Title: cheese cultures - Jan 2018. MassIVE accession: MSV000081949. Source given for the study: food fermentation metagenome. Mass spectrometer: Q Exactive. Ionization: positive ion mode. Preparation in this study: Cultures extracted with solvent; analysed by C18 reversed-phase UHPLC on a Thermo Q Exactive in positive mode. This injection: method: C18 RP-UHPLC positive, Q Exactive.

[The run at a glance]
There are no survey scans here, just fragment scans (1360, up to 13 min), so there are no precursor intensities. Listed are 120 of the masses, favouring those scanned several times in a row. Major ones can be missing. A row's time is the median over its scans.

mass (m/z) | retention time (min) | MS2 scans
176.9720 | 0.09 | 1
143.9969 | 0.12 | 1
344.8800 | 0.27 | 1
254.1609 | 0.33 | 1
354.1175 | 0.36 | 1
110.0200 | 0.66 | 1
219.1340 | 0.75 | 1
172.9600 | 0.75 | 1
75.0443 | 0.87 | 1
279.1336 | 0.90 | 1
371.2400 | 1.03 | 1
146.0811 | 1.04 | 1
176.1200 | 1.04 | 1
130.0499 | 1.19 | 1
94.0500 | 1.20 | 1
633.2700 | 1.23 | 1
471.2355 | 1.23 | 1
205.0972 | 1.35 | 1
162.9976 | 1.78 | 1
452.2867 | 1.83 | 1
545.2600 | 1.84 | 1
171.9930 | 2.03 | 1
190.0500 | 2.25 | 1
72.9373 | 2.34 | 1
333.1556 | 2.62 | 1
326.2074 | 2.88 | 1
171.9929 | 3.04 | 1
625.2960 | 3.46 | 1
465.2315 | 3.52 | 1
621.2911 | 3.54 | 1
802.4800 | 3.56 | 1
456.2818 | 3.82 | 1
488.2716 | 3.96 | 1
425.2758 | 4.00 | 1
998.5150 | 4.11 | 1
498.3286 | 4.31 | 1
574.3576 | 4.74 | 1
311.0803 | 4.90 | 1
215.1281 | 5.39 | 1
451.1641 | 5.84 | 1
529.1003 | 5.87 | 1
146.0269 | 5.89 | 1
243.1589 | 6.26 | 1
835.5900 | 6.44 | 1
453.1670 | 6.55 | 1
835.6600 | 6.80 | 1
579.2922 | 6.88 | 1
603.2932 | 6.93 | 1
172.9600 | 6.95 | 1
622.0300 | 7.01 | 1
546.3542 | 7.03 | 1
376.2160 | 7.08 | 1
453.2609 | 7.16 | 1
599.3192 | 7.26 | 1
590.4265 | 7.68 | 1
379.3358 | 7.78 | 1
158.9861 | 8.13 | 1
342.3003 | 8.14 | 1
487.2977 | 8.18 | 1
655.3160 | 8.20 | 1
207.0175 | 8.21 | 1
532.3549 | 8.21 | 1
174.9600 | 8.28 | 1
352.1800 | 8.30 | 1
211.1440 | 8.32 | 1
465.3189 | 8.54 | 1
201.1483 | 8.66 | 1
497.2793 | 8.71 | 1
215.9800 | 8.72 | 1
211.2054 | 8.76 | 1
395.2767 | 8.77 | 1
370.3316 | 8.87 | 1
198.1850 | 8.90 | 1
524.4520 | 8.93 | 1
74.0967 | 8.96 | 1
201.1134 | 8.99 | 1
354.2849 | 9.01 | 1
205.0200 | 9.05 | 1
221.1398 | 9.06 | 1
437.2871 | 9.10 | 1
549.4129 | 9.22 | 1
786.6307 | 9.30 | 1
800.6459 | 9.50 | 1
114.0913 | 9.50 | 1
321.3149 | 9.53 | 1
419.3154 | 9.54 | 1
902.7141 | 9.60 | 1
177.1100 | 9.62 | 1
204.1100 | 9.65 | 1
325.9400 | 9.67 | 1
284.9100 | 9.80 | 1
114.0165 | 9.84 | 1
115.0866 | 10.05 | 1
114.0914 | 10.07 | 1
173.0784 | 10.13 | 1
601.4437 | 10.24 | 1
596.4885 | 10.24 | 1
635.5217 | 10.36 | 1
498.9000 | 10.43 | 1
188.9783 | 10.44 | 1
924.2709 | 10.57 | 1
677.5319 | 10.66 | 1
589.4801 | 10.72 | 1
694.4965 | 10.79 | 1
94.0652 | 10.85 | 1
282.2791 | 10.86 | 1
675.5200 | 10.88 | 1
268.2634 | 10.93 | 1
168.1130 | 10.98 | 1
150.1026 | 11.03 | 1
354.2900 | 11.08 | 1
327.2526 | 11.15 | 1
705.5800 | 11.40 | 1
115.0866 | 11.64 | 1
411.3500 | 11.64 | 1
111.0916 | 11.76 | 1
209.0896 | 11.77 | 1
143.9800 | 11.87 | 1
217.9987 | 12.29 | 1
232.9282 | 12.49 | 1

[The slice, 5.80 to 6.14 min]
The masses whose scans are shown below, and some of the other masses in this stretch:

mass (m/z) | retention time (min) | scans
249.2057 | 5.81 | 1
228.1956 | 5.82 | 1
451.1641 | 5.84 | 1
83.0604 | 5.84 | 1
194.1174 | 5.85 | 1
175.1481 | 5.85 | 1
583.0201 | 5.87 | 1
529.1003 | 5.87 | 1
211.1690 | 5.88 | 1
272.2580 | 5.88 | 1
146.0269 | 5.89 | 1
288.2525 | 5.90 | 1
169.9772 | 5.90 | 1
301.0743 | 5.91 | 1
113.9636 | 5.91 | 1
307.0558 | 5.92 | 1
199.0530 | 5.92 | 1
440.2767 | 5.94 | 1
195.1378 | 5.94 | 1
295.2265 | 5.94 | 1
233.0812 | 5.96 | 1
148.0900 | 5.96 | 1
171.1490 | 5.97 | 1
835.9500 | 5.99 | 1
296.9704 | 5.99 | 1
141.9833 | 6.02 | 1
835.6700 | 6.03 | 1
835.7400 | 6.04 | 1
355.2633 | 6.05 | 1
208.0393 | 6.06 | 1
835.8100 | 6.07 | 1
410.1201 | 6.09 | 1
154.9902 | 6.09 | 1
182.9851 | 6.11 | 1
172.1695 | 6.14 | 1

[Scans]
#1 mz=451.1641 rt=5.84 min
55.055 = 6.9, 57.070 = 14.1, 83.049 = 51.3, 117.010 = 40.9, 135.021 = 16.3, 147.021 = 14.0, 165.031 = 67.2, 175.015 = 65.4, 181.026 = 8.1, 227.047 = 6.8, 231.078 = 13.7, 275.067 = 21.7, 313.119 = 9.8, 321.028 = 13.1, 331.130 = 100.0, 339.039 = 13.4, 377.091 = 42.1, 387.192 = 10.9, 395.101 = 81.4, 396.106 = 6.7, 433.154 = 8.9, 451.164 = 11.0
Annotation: Ion formula probably C19H33O8P2+. Estimated probability 0.61.
Peak formulas, by exact mass:
- m/z 451.164 precursor
- m/z 433.154 C19H31O7P2+ (loss of H2O)
- m/z 395.101 C15H25O8P2+ (loss of C4H8)
- m/z 377.091 C15H23O7P2+ (loss of C4H10O)
- m/z 339.039 C11H17O8P2+
- m/z 321.028 C11H15O7P2+
- m/z 313.119 C15H22O5P+
- m/z 231.078 C10H16O4P+
- m/z 227.047 C10H12O4P+
- m/z 181.026 C5H10O5P+
- m/z 175.015 C6H8O4P+
- m/z 165.031 C5H10O4P+
- m/z 147.021 C5H8O3P+
- m/z 135.021 C4H8O3P+
- m/z 83.049 C5H7O+
- m/z 57.070 C4H9+
- m/z 55.055 C4H7+

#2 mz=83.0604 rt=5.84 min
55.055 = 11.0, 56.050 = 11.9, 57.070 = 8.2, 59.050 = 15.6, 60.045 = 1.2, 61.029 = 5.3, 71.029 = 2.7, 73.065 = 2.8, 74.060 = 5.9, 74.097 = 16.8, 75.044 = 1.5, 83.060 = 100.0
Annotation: Ion formula probably C4H7N2+.

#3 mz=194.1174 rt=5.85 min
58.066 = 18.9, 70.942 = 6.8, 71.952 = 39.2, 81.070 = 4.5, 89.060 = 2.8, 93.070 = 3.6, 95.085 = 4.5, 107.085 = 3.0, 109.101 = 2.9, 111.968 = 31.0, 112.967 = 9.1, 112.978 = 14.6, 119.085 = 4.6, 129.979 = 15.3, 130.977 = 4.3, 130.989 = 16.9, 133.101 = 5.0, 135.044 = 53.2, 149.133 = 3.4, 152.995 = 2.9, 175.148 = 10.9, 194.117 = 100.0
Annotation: Ion C11H16NO2+, likely [M]+ of C11H16NO2; structure open.

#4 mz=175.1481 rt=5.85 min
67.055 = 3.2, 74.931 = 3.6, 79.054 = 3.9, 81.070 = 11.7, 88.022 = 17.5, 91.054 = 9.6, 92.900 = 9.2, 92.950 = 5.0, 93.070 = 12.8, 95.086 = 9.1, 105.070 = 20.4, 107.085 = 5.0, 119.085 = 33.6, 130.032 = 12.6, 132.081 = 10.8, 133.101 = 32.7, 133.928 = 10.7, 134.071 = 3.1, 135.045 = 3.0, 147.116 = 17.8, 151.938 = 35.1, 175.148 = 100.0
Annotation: Composition C13H19+; not identified further. May be an in-source fragment. Estimated probability 1.00.
Peak formulas, by exact mass:
- m/z 175.148 precursor
- m/z 147.116 C11H15+ (loss of C2H4)
- m/z 133.101 C10H13+ (loss of C3H6)
- m/z 119.085 C9H11+ (loss of C4H8)
- m/z 107.085 C8H11+ (loss of C5H8)
- m/z 105.070 C8H9+ (loss of C5H10)
- m/z 95.086 C7H11+ (loss of C6H8)
- m/z 93.070 C7H9+ (loss of C6H10)
- m/z 91.054 C7H7+ (loss of C6H12)
- m/z 81.070 C6H9+ (loss of C7H10)
- m/z 79.054 C6H7+ (loss of C7H12)
- m/z 67.055 C5H7+

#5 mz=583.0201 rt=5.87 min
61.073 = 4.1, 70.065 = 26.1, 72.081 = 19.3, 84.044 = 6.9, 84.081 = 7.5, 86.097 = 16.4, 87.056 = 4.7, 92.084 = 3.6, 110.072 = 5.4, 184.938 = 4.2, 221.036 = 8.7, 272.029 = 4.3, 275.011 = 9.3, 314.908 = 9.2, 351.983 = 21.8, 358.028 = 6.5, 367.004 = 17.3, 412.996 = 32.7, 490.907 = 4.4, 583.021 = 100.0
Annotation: Low-mass fragments fit 87.056 C3H7N2O+, 86.097 C5H12N+, 84.081 C5H10N+, 84.044 C4H6NO+, 72.081 C4H10N+, 70.065 C4H8N+. Often a marker: 86.097 (leucine or isoleucine immonium), 84.081 (lysine or pipecolate immonium), 84.044 (glutamate or glutamine fragment); isomers are possible. No formula scored well. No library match.

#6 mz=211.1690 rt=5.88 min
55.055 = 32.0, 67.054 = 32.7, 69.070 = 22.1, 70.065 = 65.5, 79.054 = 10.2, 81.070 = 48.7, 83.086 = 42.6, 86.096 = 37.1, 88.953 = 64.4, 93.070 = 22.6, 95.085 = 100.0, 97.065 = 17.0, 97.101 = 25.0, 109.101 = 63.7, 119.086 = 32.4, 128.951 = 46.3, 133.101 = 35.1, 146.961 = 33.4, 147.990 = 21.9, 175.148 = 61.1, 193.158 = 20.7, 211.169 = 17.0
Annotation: Neutral losses: H2O to 193.158, 2 H2O to 175.148. Low-mass fragments fit 109.101 C8H13+, 97.101 C7H13+, 97.065 C6H9O+, 95.085 C7H11+, 93.070 C7H9+, 83.086 C6H11+, 81.070 C6H9+, 79.054 C6H7+, 69.070 C5H9+, 67.054 C5H7+, 55.055 C4H7+. No formula scored well. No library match.

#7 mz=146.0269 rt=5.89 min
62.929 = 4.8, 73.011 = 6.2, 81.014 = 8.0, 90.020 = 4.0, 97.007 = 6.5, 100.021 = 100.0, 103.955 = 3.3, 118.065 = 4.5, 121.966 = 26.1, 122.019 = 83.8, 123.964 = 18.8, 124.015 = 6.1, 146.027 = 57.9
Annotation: Ion C5H8NO2S+, likely [M+H]+ of C5H7NO2S; structure open.

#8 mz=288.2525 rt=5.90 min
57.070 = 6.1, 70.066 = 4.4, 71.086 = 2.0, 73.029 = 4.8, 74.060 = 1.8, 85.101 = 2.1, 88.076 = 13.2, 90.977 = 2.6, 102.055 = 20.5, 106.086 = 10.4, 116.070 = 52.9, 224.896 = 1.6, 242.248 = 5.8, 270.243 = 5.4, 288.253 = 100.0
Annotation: Ion C16H34NO3+, likely [M+H]+ of C16H33NO3; structure open. Estimated probability 0.84. Class: Carboxylic acids and derivatives.
Peak formulas, by exact mass:
- m/z 288.253 precursor
- m/z 270.243 C16H32NO2+ (loss of H2O)
- m/z 242.248 C15H32NO+ (loss of CH2O2)
- m/z 116.070 C5H10NO2+
- m/z 106.086 C4H12NO2+
- m/z 102.055 C4H8NO2+
- m/z 88.076 C4H10NO+
- m/z 73.029 C3H5O2+
- m/z 70.066 C4H8N+
- m/z 57.070 C4H9+

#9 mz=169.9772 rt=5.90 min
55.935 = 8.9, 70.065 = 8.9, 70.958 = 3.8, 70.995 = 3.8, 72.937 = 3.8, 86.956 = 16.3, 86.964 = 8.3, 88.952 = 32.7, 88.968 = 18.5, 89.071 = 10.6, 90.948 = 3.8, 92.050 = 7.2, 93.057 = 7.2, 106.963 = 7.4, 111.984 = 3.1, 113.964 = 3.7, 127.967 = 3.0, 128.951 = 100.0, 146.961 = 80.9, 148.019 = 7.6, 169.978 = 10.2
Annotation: Reads as inorganic or metal-containing ion. Estimated probability 0.80.

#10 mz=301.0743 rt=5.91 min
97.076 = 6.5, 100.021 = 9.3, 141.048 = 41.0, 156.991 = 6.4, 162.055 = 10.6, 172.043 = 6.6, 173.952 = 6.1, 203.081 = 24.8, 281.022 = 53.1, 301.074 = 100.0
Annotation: Ion formula probably C18H15NaOP+. Another ion of the same compound would help confirm this.

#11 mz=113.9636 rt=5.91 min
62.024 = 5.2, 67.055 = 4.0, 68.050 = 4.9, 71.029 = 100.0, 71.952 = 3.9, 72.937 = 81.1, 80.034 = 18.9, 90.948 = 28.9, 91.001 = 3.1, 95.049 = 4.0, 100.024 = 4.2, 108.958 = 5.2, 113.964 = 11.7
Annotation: Probably not a sample metabolite as such: iron adduct ion, FeC2H4NO+. Estimated probability 0.97.

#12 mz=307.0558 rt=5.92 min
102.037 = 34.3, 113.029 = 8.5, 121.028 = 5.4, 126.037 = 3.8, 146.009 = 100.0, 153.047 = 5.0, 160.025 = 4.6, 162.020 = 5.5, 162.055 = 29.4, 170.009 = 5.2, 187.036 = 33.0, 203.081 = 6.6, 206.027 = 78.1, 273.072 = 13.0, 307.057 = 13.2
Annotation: Ion formula probably C14H15N2O2S2+. Estimated probability 0.50.
Peak formulas, by exact mass:
- m/z 307.057 precursor
- m/z 206.027 C10H8NO2S+
- m/z 203.081 C11H11N2O2+
- m/z 187.036 C7H11N2S2+
- m/z 170.009 C7H8NS2+
- m/z 162.055 C9H8NO2+
- m/z 160.025 C6H10NS2+
- m/z 153.047 C7H9N2S+
- m/z 146.009 C5H8NS2+
- m/z 121.028 C7H5O2+
- m/z 102.037 C4H8NS+

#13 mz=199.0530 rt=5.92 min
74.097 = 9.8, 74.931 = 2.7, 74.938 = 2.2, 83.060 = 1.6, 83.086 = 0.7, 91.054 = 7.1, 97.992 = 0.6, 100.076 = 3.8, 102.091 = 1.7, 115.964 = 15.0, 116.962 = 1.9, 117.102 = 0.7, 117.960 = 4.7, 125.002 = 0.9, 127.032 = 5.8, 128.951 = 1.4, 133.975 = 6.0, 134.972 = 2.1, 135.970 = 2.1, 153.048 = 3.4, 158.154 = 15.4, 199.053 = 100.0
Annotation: Neutral losses: CH2O2 to 153.048. Low-mass fragments fit 100.076 C5H10NO+, 91.054 C7H7+, 83.060 C4H7N2+. Often a marker: 91.054 (benzyl or tropylium); isomers are possible. No formula scored well. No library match.

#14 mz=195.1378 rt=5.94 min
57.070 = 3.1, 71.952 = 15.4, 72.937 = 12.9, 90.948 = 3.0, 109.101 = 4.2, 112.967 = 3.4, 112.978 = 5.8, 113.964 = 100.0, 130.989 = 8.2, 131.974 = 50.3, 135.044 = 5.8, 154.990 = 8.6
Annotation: Ion C12H19O2+, likely [M+H]+ of C12H18O2; structure open. Some main peaks are unassigned, so the spectrum may be mixed.

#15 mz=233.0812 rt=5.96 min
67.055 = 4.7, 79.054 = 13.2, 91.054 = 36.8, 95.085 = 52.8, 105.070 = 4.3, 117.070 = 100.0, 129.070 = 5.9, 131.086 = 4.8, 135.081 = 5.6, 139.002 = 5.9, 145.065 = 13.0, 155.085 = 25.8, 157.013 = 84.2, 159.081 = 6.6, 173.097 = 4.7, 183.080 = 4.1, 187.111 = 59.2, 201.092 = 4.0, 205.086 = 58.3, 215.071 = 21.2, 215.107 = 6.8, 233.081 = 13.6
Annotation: Ion formula probably C13H13O4+. Estimated probability 0.86.
Peak formulas, by exact mass:
- m/z 233.081 precursor
- m/z 215.071 C13H11O3+ (loss of H2O)
- m/z 205.086 C12H13O3+ (loss of CO)
- m/z 159.081 C11H11O+ (loss of C2H2O3)
- m/z 155.085 C12H11+ (loss of CH2O4)
- m/z 145.065 C10H9O+ (loss of C3H4O3)
- m/z 135.081 C9H11O+ (loss of C4H2O3)
- m/z 131.086 C10H11+
- m/z 129.070 C10H9+
- m/z 117.070 C9H9+
- m/z 105.070 C8H9+
- m/z 91.054 C7H7+
- m/z 79.054 C6H7+
- m/z 67.055 C5H7+

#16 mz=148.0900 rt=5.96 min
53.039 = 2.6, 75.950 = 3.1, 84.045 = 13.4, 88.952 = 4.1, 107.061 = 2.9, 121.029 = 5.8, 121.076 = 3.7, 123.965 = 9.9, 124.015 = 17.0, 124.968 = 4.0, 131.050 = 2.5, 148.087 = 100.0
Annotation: No formula scored well. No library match.

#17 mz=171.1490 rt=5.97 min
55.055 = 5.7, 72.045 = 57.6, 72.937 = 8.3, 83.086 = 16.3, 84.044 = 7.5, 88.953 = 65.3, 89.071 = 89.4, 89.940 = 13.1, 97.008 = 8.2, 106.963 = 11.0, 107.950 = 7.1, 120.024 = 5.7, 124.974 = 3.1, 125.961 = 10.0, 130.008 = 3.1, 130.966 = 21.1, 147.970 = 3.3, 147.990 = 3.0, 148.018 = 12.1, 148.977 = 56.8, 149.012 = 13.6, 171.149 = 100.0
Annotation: Composition C9H19N2O+; not identified further.

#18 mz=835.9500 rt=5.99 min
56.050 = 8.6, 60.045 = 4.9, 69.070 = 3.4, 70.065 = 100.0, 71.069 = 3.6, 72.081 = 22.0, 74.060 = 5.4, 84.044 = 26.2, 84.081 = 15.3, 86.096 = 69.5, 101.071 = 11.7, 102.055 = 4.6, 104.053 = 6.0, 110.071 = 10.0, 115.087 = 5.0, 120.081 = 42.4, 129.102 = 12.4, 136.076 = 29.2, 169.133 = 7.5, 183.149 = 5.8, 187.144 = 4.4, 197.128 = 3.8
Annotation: Low-mass fragments fit 169.133 C9H17N2O+, 136.076 C8H10NO+, 129.102 C6H13N2O+, 120.081 C8H10N+, 110.071 C5H8N3+, 101.071 C4H9N2O+, 86.096 C5H12N+, 84.081 C5H10N+, 84.044 C4H6NO+, 74.060 C3H8NO+, 72.081 C4H10N+, 70.065 C4H8N+, 56.050 C3H6N+. Often a marker: 136.076 (tyrosine immonium), 120.081 (phenylalanine immonium), 86.096 (leucine or isoleucine immonium); isomers are possible. No formula scored well. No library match.

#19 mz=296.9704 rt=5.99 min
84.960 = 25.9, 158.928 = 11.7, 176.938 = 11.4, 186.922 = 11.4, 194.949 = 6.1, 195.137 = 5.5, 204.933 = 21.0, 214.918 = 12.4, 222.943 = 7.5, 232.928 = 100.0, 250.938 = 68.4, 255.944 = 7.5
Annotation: Reads as inorganic or metal-containing ion. Estimated probability 0.80.

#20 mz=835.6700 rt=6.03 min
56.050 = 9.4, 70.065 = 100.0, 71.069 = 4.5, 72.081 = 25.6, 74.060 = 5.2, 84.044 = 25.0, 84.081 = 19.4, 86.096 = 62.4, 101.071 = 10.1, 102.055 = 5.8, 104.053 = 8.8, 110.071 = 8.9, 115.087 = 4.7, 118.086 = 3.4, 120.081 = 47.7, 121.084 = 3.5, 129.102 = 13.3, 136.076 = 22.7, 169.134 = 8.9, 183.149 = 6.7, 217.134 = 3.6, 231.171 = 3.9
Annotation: Low-mass fragments fit 169.134 C9H17N2O+, 136.076 C8H10NO+, 129.102 C6H13N2O+, 120.081 C8H10N+, 110.071 C5H8N3+, 102.055 C4H8NO2+, 101.071 C4H9N2O+, 86.096 C5H12N+, 84.081 C5H10N+, 84.044 C4H6NO+, 74.060 C3H8NO+, 72.081 C4H10N+, 70.065 C4H8N+, 56.050 C3H6N+. Often a marker: 136.076 (tyrosine immonium), 120.081 (phenylalanine immonium), 86.096 (leucine or isoleucine immonium); isomers are possible. No formula scored well. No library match.

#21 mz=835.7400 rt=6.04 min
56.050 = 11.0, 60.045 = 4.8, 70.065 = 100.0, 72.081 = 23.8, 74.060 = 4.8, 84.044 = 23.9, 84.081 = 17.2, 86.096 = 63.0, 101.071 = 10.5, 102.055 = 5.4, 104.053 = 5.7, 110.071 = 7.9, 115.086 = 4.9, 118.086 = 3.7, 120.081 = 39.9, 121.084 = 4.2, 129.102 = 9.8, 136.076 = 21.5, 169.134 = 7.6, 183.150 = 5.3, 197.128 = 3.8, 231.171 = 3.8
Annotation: Low-mass fragments fit 169.134 C9H17N2O+, 136.076 C8H10NO+, 129.102 C6H13N2O+, 120.081 C8H10N+, 110.071 C5H8N3+, 102.055 C4H8NO2+, 101.071 C4H9N2O+, 86.096 C5H12N+, 84.081 C5H10N+, 84.044 C4H6NO+, 72.081 C4H10N+, 70.065 C4H8N+, 56.050 C3H6N+. Often a marker: 136.076 (tyrosine immonium), 120.081 (phenylalanine immonium), 86.096 (leucine or isoleucine immonium); isomers are possible. No formula scored well. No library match.

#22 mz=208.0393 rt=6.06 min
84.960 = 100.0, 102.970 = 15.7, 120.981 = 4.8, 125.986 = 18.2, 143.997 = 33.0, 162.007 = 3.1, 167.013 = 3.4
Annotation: Probably not a sample metabolite as such: calcium adduct ion, CaC7H10N3O2+. Estimated probability 0.80.

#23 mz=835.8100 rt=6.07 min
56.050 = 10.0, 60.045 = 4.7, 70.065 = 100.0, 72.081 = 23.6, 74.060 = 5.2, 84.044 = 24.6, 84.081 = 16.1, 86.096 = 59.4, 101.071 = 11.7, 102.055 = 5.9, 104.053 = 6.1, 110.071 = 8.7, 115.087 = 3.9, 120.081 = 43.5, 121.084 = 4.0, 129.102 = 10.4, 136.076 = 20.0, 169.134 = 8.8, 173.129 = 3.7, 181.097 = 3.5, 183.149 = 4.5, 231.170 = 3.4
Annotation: Low-mass fragments fit 169.134 C9H17N2O+, 136.076 C8H10NO+, 129.102 C6H13N2O+, 120.081 C8H10N+, 110.071 C5H8N3+, 102.055 C4H8NO2+, 101.071 C4H9N2O+, 86.096 C5H12N+, 84.081 C5H10N+, 84.044 C4H6NO+, 74.060 C3H8NO+, 72.081 C4H10N+, 70.065 C4H8N+, 56.050 C3H6N+. Often a marker: 136.076 (tyrosine immonium), 120.081 (phenylalanine immonium), 86.096 (leucine or isoleucine immonium); isomers are possible. No formula scored well. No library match.

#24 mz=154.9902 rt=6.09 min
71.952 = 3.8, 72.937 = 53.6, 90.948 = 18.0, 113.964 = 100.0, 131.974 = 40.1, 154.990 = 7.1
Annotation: Reads as inorganic or metal-containing ion. Estimated probability 0.80.

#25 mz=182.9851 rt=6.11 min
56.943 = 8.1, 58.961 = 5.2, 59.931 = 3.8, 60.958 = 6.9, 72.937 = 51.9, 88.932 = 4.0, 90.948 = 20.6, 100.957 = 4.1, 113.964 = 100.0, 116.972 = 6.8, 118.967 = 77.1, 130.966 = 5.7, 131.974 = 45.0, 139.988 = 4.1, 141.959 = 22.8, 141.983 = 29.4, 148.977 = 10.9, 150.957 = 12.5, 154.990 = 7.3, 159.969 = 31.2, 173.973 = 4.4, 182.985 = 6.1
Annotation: Reads as inorganic or metal-containing ion. Estimated probability 0.80.

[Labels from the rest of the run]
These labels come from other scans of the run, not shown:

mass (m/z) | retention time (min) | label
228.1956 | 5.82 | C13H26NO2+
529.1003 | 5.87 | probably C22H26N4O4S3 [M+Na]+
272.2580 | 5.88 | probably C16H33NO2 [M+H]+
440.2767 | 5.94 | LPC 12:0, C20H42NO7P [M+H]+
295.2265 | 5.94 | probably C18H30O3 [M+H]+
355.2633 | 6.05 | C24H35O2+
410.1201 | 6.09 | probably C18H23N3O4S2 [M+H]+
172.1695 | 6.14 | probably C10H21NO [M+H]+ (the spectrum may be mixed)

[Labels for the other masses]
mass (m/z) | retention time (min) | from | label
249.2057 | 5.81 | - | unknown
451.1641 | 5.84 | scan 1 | tentatively C19H33O8P2+
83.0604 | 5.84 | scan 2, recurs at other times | tentatively C4H7N2+ (perhaps background, or a peak's tail)
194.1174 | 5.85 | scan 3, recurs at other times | probably C11H16NO2 [M]+ (perhaps background, or a peak's tail)
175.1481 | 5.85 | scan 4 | C13H19+
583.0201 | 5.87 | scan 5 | unknown
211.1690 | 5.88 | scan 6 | unknown
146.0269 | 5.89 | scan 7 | probably C5H7NO2S [M+H]+
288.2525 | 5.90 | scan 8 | probably C16H33NO3 [M+H]+
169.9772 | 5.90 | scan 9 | probably an inorganic or metal-containing ion
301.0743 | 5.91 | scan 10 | tentatively C18H15NaOP+
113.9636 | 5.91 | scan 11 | probably an iron adduct ion
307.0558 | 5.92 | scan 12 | tentatively C14H15N2O2S2+
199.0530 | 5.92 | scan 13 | unknown
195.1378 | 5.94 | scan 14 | probably C12H18O2 [M+H]+ (the spectrum may be mixed)
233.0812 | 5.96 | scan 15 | tentatively C13H13O4+
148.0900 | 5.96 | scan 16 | unknown
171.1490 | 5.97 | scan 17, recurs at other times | probably C9H19N2O+ (perhaps background, or a peak's tail)
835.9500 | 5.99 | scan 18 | unknown
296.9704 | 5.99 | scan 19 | probably an inorganic or metal-containing ion
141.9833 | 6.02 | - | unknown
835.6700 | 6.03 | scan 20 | unknown
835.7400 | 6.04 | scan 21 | unknown
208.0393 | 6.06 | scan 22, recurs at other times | probably a calcium adduct ion (perhaps background, or a peak's tail)
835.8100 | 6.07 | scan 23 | unknown
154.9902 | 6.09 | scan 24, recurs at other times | probably an inorganic or metal-containing ion (perhaps background, or a peak's tail)
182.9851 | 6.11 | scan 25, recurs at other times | probably an inorganic or metal-containing ion (perhaps background, or a peak's tail)